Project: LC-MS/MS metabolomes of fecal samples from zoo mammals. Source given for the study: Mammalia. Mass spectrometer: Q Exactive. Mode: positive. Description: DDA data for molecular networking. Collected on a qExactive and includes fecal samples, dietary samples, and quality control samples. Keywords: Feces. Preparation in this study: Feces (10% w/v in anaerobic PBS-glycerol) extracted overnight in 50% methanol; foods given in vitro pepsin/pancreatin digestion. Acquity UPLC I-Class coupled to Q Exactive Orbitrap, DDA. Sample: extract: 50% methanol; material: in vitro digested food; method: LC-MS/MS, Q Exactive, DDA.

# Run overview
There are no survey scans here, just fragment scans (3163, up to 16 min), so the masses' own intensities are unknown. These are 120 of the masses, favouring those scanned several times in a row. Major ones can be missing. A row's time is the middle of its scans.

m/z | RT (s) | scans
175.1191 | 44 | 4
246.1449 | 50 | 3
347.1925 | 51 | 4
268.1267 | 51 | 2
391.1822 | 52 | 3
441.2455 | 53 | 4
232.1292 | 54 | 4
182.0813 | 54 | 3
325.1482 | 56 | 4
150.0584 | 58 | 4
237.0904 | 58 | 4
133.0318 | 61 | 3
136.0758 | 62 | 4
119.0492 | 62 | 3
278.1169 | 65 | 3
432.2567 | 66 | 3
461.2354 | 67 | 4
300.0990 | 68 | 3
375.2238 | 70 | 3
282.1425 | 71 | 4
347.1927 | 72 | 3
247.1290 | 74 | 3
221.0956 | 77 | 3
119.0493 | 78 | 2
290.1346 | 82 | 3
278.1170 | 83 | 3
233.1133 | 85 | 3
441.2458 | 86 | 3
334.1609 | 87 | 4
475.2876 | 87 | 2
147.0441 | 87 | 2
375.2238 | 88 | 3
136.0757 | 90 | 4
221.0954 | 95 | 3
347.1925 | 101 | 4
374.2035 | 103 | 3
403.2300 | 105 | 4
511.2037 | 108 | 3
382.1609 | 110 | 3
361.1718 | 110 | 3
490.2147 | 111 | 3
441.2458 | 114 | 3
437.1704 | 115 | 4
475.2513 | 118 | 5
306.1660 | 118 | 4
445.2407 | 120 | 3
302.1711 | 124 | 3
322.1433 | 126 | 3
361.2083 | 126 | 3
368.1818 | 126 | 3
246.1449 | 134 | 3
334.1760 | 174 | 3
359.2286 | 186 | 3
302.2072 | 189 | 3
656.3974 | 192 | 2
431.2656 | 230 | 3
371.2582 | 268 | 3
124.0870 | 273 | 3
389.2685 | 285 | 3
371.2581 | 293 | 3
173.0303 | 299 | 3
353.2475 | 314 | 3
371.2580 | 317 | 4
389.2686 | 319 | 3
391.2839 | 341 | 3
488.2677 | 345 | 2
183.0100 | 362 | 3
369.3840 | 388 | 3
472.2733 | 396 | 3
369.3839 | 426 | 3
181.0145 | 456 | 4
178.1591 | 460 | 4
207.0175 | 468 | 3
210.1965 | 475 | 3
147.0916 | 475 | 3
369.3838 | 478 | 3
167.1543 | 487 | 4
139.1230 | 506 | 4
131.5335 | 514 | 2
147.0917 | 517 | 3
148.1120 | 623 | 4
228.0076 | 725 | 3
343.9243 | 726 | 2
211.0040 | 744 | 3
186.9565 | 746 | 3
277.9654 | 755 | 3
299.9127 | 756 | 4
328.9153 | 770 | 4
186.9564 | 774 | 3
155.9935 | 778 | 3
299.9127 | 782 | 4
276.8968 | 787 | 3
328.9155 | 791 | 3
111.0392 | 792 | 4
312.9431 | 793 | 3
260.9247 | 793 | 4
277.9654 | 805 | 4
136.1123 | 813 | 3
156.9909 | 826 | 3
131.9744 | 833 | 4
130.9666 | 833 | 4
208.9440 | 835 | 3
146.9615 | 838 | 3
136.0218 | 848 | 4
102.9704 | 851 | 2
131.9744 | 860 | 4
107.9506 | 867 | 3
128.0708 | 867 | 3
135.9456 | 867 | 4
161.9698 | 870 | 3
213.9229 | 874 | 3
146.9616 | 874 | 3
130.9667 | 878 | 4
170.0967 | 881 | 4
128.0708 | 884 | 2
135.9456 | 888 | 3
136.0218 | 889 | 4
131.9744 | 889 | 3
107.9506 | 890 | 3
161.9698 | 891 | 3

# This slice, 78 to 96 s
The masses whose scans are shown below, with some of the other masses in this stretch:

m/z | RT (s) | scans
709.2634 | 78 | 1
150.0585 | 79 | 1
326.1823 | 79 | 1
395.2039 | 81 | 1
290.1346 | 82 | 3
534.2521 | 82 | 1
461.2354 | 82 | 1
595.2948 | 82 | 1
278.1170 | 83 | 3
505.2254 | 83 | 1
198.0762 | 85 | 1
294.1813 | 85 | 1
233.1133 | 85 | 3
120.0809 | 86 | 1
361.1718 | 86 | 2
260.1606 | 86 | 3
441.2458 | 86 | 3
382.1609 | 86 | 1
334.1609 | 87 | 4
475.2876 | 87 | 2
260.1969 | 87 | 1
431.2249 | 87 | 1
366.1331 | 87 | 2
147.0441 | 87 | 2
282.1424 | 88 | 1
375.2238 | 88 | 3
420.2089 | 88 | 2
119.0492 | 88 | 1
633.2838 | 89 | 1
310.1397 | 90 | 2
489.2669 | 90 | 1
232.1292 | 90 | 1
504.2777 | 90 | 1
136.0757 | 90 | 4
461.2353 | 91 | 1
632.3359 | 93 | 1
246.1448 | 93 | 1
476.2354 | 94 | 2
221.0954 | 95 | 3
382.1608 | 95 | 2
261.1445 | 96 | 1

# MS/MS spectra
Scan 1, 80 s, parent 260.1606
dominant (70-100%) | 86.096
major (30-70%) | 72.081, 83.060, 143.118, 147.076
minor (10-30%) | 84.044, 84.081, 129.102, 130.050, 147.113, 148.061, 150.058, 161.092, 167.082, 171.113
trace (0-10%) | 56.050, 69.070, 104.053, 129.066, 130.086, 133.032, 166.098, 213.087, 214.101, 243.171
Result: Ion C11H22N3O4+, likely [M+H]+ of C11H21N3O4; structure open. Confidence 1.00.
Annotated peaks:
- m/z 171.113 C8H15N2O2+ (C3H7NO2 lost)
- m/z 167.082 C8H11N2O2+
- m/z 166.098 C8H12N3O+
- m/z 161.092 C6H13N2O3+ (C5H9NO lost)
- m/z 148.061 C5H10NO4+
- m/z 147.113 C6H15N2O2+
- m/z 147.076 C5H11N2O3+
- m/z 143.118 C7H15N2O+
- m/z 130.086 C6H12NO2+
- m/z 130.050 C5H8NO3+
- m/z 129.102 C6H13N2O+
- m/z 129.066 C5H9N2O2+
- m/z 86.096 C5H12N+
- m/z 84.081 C5H10N+
- m/z 84.044 C4H6NO+
- m/z 83.060 C4H7N2+
- m/z 72.081 C4H10N+
- m/z 56.050 C3H6N+

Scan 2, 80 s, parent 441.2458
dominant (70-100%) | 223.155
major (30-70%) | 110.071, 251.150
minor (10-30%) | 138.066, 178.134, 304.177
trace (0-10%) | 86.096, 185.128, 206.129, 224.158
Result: Ion C19H33N6O6+, likely [M+H]+ of C19H32N6O6; structure open. Confidence 1.00.
Structure candidates for C19H32N6O6 [M+H]+, most likely first:
- CC(C)CC(NC(=O)C(N)Cc1cnc[nH]1)C(=O)NC(C)C(=O)NC(C(=O)O)C(C)O (in silico) (9%)
- CCC(C)C(NC(=O)C(N)Cc1cnc[nH]1)C(=O)NC(C)C(=O)NC(C(=O)O)C(C)O (in silico) (3%)
- something else (88%)
Annotated peaks:
- m/z 304.177 C15H22N5O2+
- m/z 251.150 C12H19N4O2+
- m/z 223.155 C11H19N4O+
- m/z 206.129 C11H16N3O+
- m/z 185.128 C9H17N2O2+
- m/z 178.134 C10H16N3+
- m/z 138.066 C6H8N3O+
- m/z 110.071 C5H8N3+
- m/z 86.096 C5H12N+

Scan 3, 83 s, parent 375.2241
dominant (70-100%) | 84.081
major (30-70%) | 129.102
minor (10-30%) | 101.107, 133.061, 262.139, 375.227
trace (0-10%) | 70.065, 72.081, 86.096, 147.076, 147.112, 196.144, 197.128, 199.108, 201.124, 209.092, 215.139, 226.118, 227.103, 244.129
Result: Ion C16H31N4O6+, likely [M+H]+ of C16H30N4O6; structure open. Confidence 0.84. Class: Polypeptides.
Structure candidates for C16H30N4O6 [M+H]+, most likely first:
- aspartylleucyllysine, CC(C)CC(NC(=O)C(N)CC(=O)O)C(=O)NC(CCCCN)C(=O)O (27%)
- aspartylisoleucyllysine, CCC(C)C(NC(=O)C(N)CC(=O)O)C(=O)NC(CCCCN)C(=O)O (6%)
- leucylaspartyllysine, CC(C)CC(N)C(=O)NC(CC(=O)O)C(=O)NC(CCCCN)C(=O)O (4%)
- something else (63%)
Annotated peaks:
- m/z 375.227 precursor
- m/z 262.139 C10H20N3O5+
- m/z 244.129 C10H18N3O4+
- m/z 227.103 C10H15N2O4+
- m/z 226.118 C10H16N3O3+
- m/z 215.139 C10H19N2O3+
- m/z 199.108 C9H15N2O3+
- m/z 197.128 C10H17N2O2+
- m/z 147.112 C6H15N2O2+
- m/z 133.061 C4H9N2O3+
- m/z 129.102 C6H13N2O+
- m/z 101.107 C5H13N2+
- m/z 86.096 C5H12N+
- m/z 84.081 C5H10N+
- m/z 72.081 C4H10N+
- m/z 70.065 C4H8N+

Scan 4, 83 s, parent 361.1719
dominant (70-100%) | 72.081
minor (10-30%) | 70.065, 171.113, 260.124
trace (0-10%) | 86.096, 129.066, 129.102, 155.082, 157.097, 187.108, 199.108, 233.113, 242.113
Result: Ion C14H25N4O7+, likely [M+H]+ of C14H24N4O7; structure open. Confidence 0.96.
Structure candidates for C14H24N4O7 [M+H]+, most likely first:
- CC(O)C(N)C(=O)N1CCCC1C(=O)NCC(=O)NC(CO)C(=O)O (in silico) (10%)
- something else (90%)
Annotated peaks:
- m/z 260.124 C10H18N3O5+
- m/z 233.113 C9H17N2O5+
- m/z 199.108 C9H15N2O3+
- m/z 187.108 C8H15N2O3+
- m/z 171.113 C8H15N2O2+
- m/z 157.097 C7H13N2O2+
- m/z 155.082 C7H11N2O2+
- m/z 129.102 C6H13N2O+
- m/z 129.066 C5H9N2O2+
- m/z 72.081 C4H10N+
- m/z 70.065 C4H8N+

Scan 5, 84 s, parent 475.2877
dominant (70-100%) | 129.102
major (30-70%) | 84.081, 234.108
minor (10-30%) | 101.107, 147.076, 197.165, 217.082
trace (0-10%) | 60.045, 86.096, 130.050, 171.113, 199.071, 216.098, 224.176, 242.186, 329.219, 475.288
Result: Ion C20H39N6O7+, likely [M+H]+ of C20H38N6O7; structure open. Confidence 1.00.
Annotated peaks:
- m/z 475.288 precursor
- m/z 329.219 C15H29N4O4+
- m/z 242.186 C12H24N3O2+
- m/z 234.108 C8H16N3O5+
- m/z 224.176 C12H22N3O+
- m/z 217.082 C8H13N2O5+
- m/z 197.165 C11H21N2O+
- m/z 171.113 C8H15N2O2+
- m/z 147.076 C5H11N2O3+
- m/z 129.102 C6H13N2O+
- m/z 101.107 C5H13N2+
- m/z 86.096 C5H12N+
- m/z 84.081 C5H10N+
- m/z 60.045 C2H6NO+

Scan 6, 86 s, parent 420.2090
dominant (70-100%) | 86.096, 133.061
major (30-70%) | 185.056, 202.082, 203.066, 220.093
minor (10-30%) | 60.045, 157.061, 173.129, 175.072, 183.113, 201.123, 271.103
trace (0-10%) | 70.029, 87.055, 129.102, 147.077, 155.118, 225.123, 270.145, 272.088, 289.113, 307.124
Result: Ion C16H30N5O8+, likely [M+H]+ of C16H29N5O8; structure open. Confidence 1.00.
Structure candidates for C16H29N5O8 [M+H]+, most likely first:
- CC(C)CC(N)C(=O)NC(CO)C(=O)NC(CO)C(=O)NC(CC(N)=O)C(=O)O (in silico) (15%)
- CCC(C)C(N)C(=O)NC(CO)C(=O)NC(CO)C(=O)NC(CC(N)=O)C(=O)O (in silico) (3%)
- something else (82%)
Annotated peaks:
- m/z 307.124 C10H19N4O7+
- m/z 289.113 C10H17N4O6+
- m/z 271.103 C10H15N4O5+
- m/z 270.145 C12H20N3O4+
- m/z 220.093 C7H14N3O5+
- m/z 203.066 C7H11N2O5+
- m/z 202.082 C7H12N3O4+
- m/z 201.123 C9H17N2O3+
- m/z 185.056 C7H9N2O4+
- m/z 183.113 C9H15N2O2+
- m/z 175.072 C6H11N2O4+
- m/z 173.129 C8H17N2O2+
- m/z 157.061 C6H9N2O3+
- m/z 155.118 C8H15N2O+
- m/z 147.077 C5H11N2O3+
- m/z 133.061 C4H9N2O3+
- m/z 87.055 C3H7N2O+
- m/z 86.096 C5H12N+
- m/z 60.045 C2H6NO+

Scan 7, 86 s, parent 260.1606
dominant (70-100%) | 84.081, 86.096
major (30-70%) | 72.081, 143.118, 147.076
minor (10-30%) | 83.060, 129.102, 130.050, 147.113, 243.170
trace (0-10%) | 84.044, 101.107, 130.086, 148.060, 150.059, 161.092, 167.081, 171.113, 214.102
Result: Ion C11H22N3O4+, likely [M+H]+ of C11H21N3O4; structure open. Confidence 0.98.
Annotated peaks:
- m/z 171.113 C8H15N2O2+ (C3H7NO2 lost)
- m/z 161.092 C6H13N2O3+ (C5H9NO lost)
- m/z 148.060 C5H10NO4+
- m/z 147.113 C6H15N2O2+
- m/z 147.076 C5H11N2O3+
- m/z 143.118 C7H15N2O+
- m/z 130.086 C6H12NO2+
- m/z 130.050 C5H8NO3+
- m/z 129.102 C6H13N2O+
- m/z 101.107 C5H13N2+
- m/z 86.096 C5H12N+
- m/z 84.081 C5H10N+
- m/z 83.060 C4H7N2+
- m/z 72.081 C4H10N+

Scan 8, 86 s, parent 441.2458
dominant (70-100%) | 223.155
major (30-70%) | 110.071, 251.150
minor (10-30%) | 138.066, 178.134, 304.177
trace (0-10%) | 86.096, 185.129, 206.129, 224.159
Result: Ion C19H33N6O6+, likely [M+H]+ of C19H32N6O6; structure open. Confidence 1.00.
Structure candidates for C19H32N6O6 [M+H]+, most likely first:
- CC(C)CC(NC(=O)C(N)Cc1cnc[nH]1)C(=O)NC(C)C(=O)NC(C(=O)O)C(C)O (in silico) (9%)
- CCC(C)C(NC(=O)C(N)Cc1cnc[nH]1)C(=O)NC(C)C(=O)NC(C(=O)O)C(C)O (in silico) (3%)
- something else (88%)
Annotated peaks:
- m/z 304.177 C15H22N5O2+
- m/z 251.150 C12H19N4O2+
- m/z 223.155 C11H19N4O+
- m/z 178.134 C10H16N3+
- m/z 138.066 C6H8N3O+
- m/z 110.071 C5H8N3+
- m/z 86.096 C5H12N+

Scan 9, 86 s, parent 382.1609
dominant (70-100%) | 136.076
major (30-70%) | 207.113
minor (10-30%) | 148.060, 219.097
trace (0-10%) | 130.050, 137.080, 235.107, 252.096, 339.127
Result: Tentatively Tyr-Ala-Glu, CC(NC(=O)C(N)Cc1ccc(O)cc1)C(=O)NC(CCC(=O)O)C(=O)O or a related isomer (C17H23N3O7, [M+H]+). Confidence 0.54.
Annotated peaks:
- m/z 235.107 C12H15N2O3+
- m/z 219.097 C8H15N2O5+
- m/z 207.113 C11H15N2O2+
- m/z 148.060 C5H10NO4+
- m/z 136.076 C8H10NO+

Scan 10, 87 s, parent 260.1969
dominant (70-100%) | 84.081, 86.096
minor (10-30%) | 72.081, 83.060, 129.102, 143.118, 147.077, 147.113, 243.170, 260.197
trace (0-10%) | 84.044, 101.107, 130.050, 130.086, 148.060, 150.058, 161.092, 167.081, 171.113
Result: Ion C12H26N3O3+, likely [M+H]+ of C12H25N3O3; structure open. Confidence 0.96.
Structure candidates for C12H25N3O3 [M+H]+, most likely first:
- isoleucyl-lysine, CCC(C)C(N)C(=O)NC(CCCCN)C(=O)O (17%)
- leucyllysine, CC(C)CC(N)C(=O)NC(CCCCN)C(=O)O (10%)
- H-Lys-Leu-OH, CC(C)CC(NC(=O)C(N)CCCCN)C(=O)O (4%)
- Lysyl-Isoleucine, CCC(C)C(NC(=O)C(N)CCCCN)C(=O)O (4%)
- something else (65%)
Annotated peaks:
- m/z 260.197 precursor
- m/z 243.170 C12H23N2O3+ (NH3 lost)
- m/z 171.113 C8H15N2O2+ (C4H11NO lost)
- m/z 161.092 C6H13N2O3+ (C6H13N lost)
- m/z 147.113 C6H15N2O2+
- m/z 147.077 C5H11N2O3+
- m/z 143.118 C7H15N2O+
- m/z 130.086 C6H12NO2+
- m/z 130.050 C5H8NO3+
- m/z 129.102 C6H13N2O+
- m/z 101.107 C5H13N2+
- m/z 86.096 C5H12N+
- m/z 84.081 C5H10N+
- m/z 83.060 C4H7N2+
- m/z 72.081 C4H10N+

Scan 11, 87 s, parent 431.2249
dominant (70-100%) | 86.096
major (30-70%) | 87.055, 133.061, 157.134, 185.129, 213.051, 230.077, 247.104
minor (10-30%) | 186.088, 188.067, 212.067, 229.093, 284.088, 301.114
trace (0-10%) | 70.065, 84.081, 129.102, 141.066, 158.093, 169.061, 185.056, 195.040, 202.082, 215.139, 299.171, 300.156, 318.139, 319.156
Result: Ion C17H31N6O7+, likely [M+H]+ of C17H30N6O7; structure open. Confidence 0.99.
Structure candidates for C17H30N6O7 [M+H]+, most likely first:
- CCC(C)C(N)C(=O)NC(C)C(=O)NC(CC(N)=O)C(=O)NC(CC(N)=O)C(=O)O (in silico) (22%)
- something else (78%)
Annotated peaks:
- m/z 301.114 C11H17N4O6+
- m/z 300.156 C13H22N3O5+
- m/z 299.171 C13H23N4O4+
- m/z 284.088 C11H14N3O6+
- m/z 247.104 C8H15N4O5+
- m/z 230.077 C8H12N3O5+
- m/z 229.093 C8H13N4O4+
- m/z 215.139 C10H19N2O3+
- m/z 213.051 C8H9N2O5+
- m/z 212.067 C8H10N3O4+
- m/z 202.082 C7H12N3O4+
- m/z 188.067 C6H10N3O4+
- m/z 186.088 C7H12N3O3+
- m/z 185.129 C9H17N2O2+
- m/z 169.061 C7H9N2O3+
- m/z 157.134 C8H17N2O+
- m/z 133.061 C4H9N2O3+
- m/z 129.102 C6H13N2O+
- m/z 87.055 C3H7N2O+
- m/z 86.096 C5H12N+
- m/z 84.081 C5H10N+
- m/z 70.065 C4H8N+

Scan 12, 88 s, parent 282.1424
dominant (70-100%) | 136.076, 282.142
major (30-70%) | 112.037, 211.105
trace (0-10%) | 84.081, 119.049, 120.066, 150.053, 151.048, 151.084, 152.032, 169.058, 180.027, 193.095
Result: Comes out with scan 1, and together they fit one molecule, C11H21N3O4, as [M+H]+ there and [M+Na]+ here. The ion is then C11H21N3NaO4+.
Annotated peaks:
- m/z 282.142 precursor
- m/z 211.105 C8H16N2NaO3+ (C3H5NO lost)
- m/z 193.095 C8H14N2NaO2+ (C3H7NO2 lost)
- m/z 169.058 C5H10N2NaO3+
- m/z 151.084 C6H12N2NaO+
- m/z 151.048 C5H8N2NaO2+
- m/z 150.053 C6H9NNaO2+
- m/z 136.076 C8H10NO+
- m/z 120.066 C4H10NO3+
- m/z 112.037 C3H7NNaO2+
- m/z 84.081 C5H10N+

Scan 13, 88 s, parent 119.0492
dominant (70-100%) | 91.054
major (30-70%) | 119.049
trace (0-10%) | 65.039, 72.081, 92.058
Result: Ion formula C8H7O+; adduct and structure open. Possibly formed in the source. Confidence 1.00.
Annotated peaks:
- m/z 119.049 precursor
- m/z 91.054 C7H7+ (CO lost)
- m/z 65.039 C5H5+ (C3H2O lost)

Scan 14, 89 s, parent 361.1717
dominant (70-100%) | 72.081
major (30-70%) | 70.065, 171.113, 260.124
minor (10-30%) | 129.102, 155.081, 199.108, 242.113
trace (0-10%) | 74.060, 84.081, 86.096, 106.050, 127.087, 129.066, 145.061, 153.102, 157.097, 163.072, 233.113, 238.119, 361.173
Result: Ion C14H25N4O7+, likely [M+H]+ of C14H24N4O7; structure open. Confidence 0.96.
Structure candidates for C14H24N4O7 [M+H]+, most likely first:
- CC(O)C(N)C(=O)N1CCCC1C(=O)NCC(=O)NC(CO)C(=O)O (in silico) (10%)
- something else (90%)
Annotated peaks:
- m/z 361.173 precursor
- m/z 260.124 C10H18N3O5+
- m/z 242.113 C10H16N3O4+
- m/z 233.113 C9H17N2O5+
- m/z 199.108 C9H15N2O3+
- m/z 171.113 C8H15N2O2+
- m/z 163.072 C5H11N2O4+
- m/z 157.097 C7H13N2O2+
- m/z 155.081 C7H11N2O2+
- m/z 145.061 C5H9N2O3+
- m/z 129.102 C6H13N2O+
- m/z 129.066 C5H9N2O2+
- m/z 106.050 C3H8NO3+
- m/z 86.096 C5H12N+
- m/z 84.081 C5H10N+
- m/z 74.060 C3H8NO+
- m/z 72.081 C4H10N+
- m/z 70.065 C4H8N+

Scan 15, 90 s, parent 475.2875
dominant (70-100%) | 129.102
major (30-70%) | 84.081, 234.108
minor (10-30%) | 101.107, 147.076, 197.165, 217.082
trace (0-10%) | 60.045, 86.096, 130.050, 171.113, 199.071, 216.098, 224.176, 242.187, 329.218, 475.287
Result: Ion C20H39N6O7+, likely [M+H]+ of C20H38N6O7; structure open. Confidence 1.00.
Annotated peaks:
- m/z 475.287 precursor
- m/z 329.218 C15H29N4O4+
- m/z 242.187 C12H24N3O2+
- m/z 234.108 C8H16N3O5+
- m/z 224.176 C12H22N3O+
- m/z 217.082 C8H13N2O5+
- m/z 216.098 C8H14N3O4+
- m/z 199.071 C8H11N2O4+
- m/z 197.165 C11H21N2O+
- m/z 171.113 C8H15N2O2+
- m/z 147.076 C5H11N2O3+
- m/z 129.102 C6H13N2O+
- m/z 101.107 C5H13N2+
- m/z 86.096 C5H12N+
- m/z 84.081 C5H10N+
- m/z 60.045 C2H6NO+

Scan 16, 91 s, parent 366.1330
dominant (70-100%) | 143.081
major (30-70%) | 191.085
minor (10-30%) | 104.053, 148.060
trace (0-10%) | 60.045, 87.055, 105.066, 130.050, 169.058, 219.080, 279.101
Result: Tentatively Ser-Met-Glu, CSCCC(NC(=O)C(N)CO)C(=O)NC(CCC(=O)O)C(=O)O or a related isomer (C13H23N3O7S, [M+H]+). Confidence 0.52.
Annotated peaks:
- m/z 279.101 C10H19N2O5S+ (C3H5NO2 lost)
- m/z 191.085 C7H15N2O2S+
- m/z 148.060 C5H10NO4+
- m/z 143.081 C6H11N2O2+
- m/z 130.050 C5H8NO3+
- m/z 105.066 C3H9N2O2+
- m/z 104.053 C4H10NS+
- m/z 87.055 C3H7N2O+
- m/z 60.045 C2H6NO+

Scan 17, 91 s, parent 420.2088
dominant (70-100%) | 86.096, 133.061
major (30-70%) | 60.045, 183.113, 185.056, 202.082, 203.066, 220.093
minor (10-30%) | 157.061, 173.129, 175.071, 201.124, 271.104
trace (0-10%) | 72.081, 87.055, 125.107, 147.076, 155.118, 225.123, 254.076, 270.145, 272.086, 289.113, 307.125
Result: Ion C16H30N5O8+, likely [M+H]+ of C16H29N5O8; structure open. Confidence 1.00. Class: Polypeptides.
Structure candidates for C16H29N5O8 [M+H]+, most likely first:
- CC(C)CC(N)C(=O)NC(CO)C(=O)NC(CO)C(=O)NC(CC(N)=O)C(=O)O (in silico) (15%)
- CCC(C)C(N)C(=O)NC(CO)C(=O)NC(CO)C(=O)NC(CC(N)=O)C(=O)O (in silico) (3%)
- something else (82%)
Annotated peaks:
- m/z 307.125 C10H19N4O7+
- m/z 289.113 C10H17N4O6+
- m/z 271.104 C10H15N4O5+
- m/z 270.145 C12H20N3O4+
- m/z 220.093 C7H14N3O5+
- m/z 203.066 C7H11N2O5+
- m/z 202.082 C7H12N3O4+
- m/z 201.124 C9H17N2O3+
- m/z 185.056 C7H9N2O4+
- m/z 183.113 C9H15N2O2+
- m/z 175.071 C6H11N2O4+
- m/z 173.129 C8H17N2O2+
- m/z 157.061 C6H9N2O3+
- m/z 155.118 C8H15N2O+
- m/z 147.076 C5H11N2O3+
- m/z 133.061 C4H9N2O3+
- m/z 125.107 C7H13N2+
- m/z 87.055 C3H7N2O+
- m/z 86.096 C5H12N+
- m/z 72.081 C4H10N+
- m/z 60.045 C2H6NO+

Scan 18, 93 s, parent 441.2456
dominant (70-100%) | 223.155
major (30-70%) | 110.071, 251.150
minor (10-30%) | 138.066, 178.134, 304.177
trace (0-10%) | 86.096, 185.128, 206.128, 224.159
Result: Ion C19H33N6O6+, likely [M+H]+ of C19H32N6O6; structure open. Confidence 1.00. Class: Polypeptides.
Structure candidates for C19H32N6O6 [M+H]+, most likely first:
- CC(C)CC(NC(=O)C(N)Cc1cnc[nH]1)C(=O)NC(C)C(=O)NC(C(=O)O)C(C)O (in silico) (9%)
- CCC(C)C(NC(=O)C(N)Cc1cnc[nH]1)C(=O)NC(C)C(=O)NC(C(=O)O)C(C)O (in silico) (3%)
- something else (88%)
Annotated peaks:
- m/z 304.177 C15H22N5O2+
- m/z 251.150 C12H19N4O2+
- m/z 223.155 C11H19N4O+
- m/z 185.128 C9H17N2O2+
- m/z 178.134 C10H16N3+
- m/z 138.066 C6H8N3O+
- m/z 110.071 C5H8N3+
- m/z 86.096 C5H12N+

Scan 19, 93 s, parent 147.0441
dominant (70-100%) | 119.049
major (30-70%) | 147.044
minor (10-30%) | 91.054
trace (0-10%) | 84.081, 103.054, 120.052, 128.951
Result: Ion formula C9H7O2+; adduct and structure open. Possibly formed in the source. Confidence 1.00.
Annotated peaks:
- m/z 147.044 precursor
- m/z 119.049 C8H7O+ (CO lost)
- m/z 103.054 C8H7+ (CO2 lost)
- m/z 91.054 C7H7+ (C2O2 lost)

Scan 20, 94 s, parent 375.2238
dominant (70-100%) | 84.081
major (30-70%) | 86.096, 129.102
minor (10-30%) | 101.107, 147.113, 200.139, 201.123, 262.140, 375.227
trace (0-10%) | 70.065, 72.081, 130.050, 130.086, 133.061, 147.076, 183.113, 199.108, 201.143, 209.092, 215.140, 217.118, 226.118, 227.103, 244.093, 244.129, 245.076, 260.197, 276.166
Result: Ion C16H31N4O6+, likely [M+H]+ of C16H30N4O6; structure open. Confidence 0.88.
Structure candidates for C16H30N4O6 [M+H]+, most likely first:
- aspartylleucyllysine, CC(C)CC(NC(=O)C(N)CC(=O)O)C(=O)NC(CCCCN)C(=O)O (27%)
- aspartylisoleucyllysine, CCC(C)C(NC(=O)C(N)CC(=O)O)C(=O)NC(CCCCN)C(=O)O (6%)
- leucylaspartyllysine, CC(C)CC(N)C(=O)NC(CC(=O)O)C(=O)NC(CCCCN)C(=O)O (4%)
- something else (63%)
Annotated peaks:
- m/z 375.227 precursor
- m/z 262.140 C10H20N3O5+
- m/z 260.197 C12H26N3O3+
- m/z 244.129 C10H18N3O4+
- m/z 227.103 C10H15N2O4+
- m/z 226.118 C10H16N3O3+
- m/z 217.118 C9H17N2O4+
- m/z 215.140 C10H19N2O3+
- m/z 201.123 C9H17N2O3+
- m/z 200.139 C9H18N3O2+
- m/z 183.113 C9H15N2O2+
- m/z 147.113 C6H15N2O2+
- m/z 147.076 C5H11N2O3+
- m/z 133.061 C4H9N2O3+
- m/z 130.086 C6H12NO2+
- m/z 130.050 C5H8NO3+
- m/z 129.102 C6H13N2O+
- m/z 101.107 C5H13N2+
- m/z 86.096 C5H12N+
- m/z 84.081 C5H10N+
- m/z 72.081 C4H10N+
- m/z 70.065 C4H8N+

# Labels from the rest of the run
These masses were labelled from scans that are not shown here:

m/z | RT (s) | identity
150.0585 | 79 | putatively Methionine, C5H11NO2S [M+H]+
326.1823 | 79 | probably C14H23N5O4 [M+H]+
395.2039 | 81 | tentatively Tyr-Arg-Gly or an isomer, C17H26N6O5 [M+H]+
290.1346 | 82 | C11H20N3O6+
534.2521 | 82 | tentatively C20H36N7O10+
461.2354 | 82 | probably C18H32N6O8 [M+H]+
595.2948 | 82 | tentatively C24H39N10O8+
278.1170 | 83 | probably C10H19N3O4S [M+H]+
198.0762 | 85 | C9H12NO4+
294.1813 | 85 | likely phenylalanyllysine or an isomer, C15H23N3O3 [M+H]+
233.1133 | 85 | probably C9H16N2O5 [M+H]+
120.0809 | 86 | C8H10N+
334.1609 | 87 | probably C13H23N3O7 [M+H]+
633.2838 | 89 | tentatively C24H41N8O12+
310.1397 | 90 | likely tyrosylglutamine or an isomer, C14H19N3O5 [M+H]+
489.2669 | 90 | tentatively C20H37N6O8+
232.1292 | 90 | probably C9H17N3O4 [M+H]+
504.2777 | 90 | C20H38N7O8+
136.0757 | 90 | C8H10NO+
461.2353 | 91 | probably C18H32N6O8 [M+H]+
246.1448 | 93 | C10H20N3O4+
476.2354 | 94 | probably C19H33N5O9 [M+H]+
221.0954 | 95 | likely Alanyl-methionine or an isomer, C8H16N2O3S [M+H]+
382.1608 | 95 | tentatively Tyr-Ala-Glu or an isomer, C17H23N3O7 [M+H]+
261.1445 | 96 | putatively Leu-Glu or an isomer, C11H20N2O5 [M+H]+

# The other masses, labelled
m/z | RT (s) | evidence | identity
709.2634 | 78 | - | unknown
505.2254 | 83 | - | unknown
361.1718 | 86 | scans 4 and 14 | probably C14H24N4O7 [M+H]+
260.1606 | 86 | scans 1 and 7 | probably C11H21N3O4 [M+H]+
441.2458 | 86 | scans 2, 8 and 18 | probably C19H32N6O6 [M+H]+
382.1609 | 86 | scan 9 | tentatively Tyr-Ala-Glu or an isomer, C17H23N3O7 [M+H]+
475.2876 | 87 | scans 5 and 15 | probably C20H38N6O7 [M+H]+
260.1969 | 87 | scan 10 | probably C12H25N3O3 [M+H]+
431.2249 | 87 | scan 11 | probably C17H30N6O7 [M+H]+
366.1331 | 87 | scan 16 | tentatively Ser-Met-Glu or an isomer, C13H23N3O7S [M+H]+
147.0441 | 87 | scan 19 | C9H7O2+
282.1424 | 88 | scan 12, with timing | probably [M+Na]+ of the molecule that gives 260.1606 (C11H21N3O4)
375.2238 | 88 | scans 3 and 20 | probably C16H30N4O6 [M+H]+
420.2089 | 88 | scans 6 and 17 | probably C16H29N5O8 [M+H]+
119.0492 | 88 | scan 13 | C8H7O+
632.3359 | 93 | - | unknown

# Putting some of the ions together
- At 86 s, 2 masses probably come from one molecule, C11H21N3O4: 260.1606 [M+H]+ and 282.1424 [M+Na]+.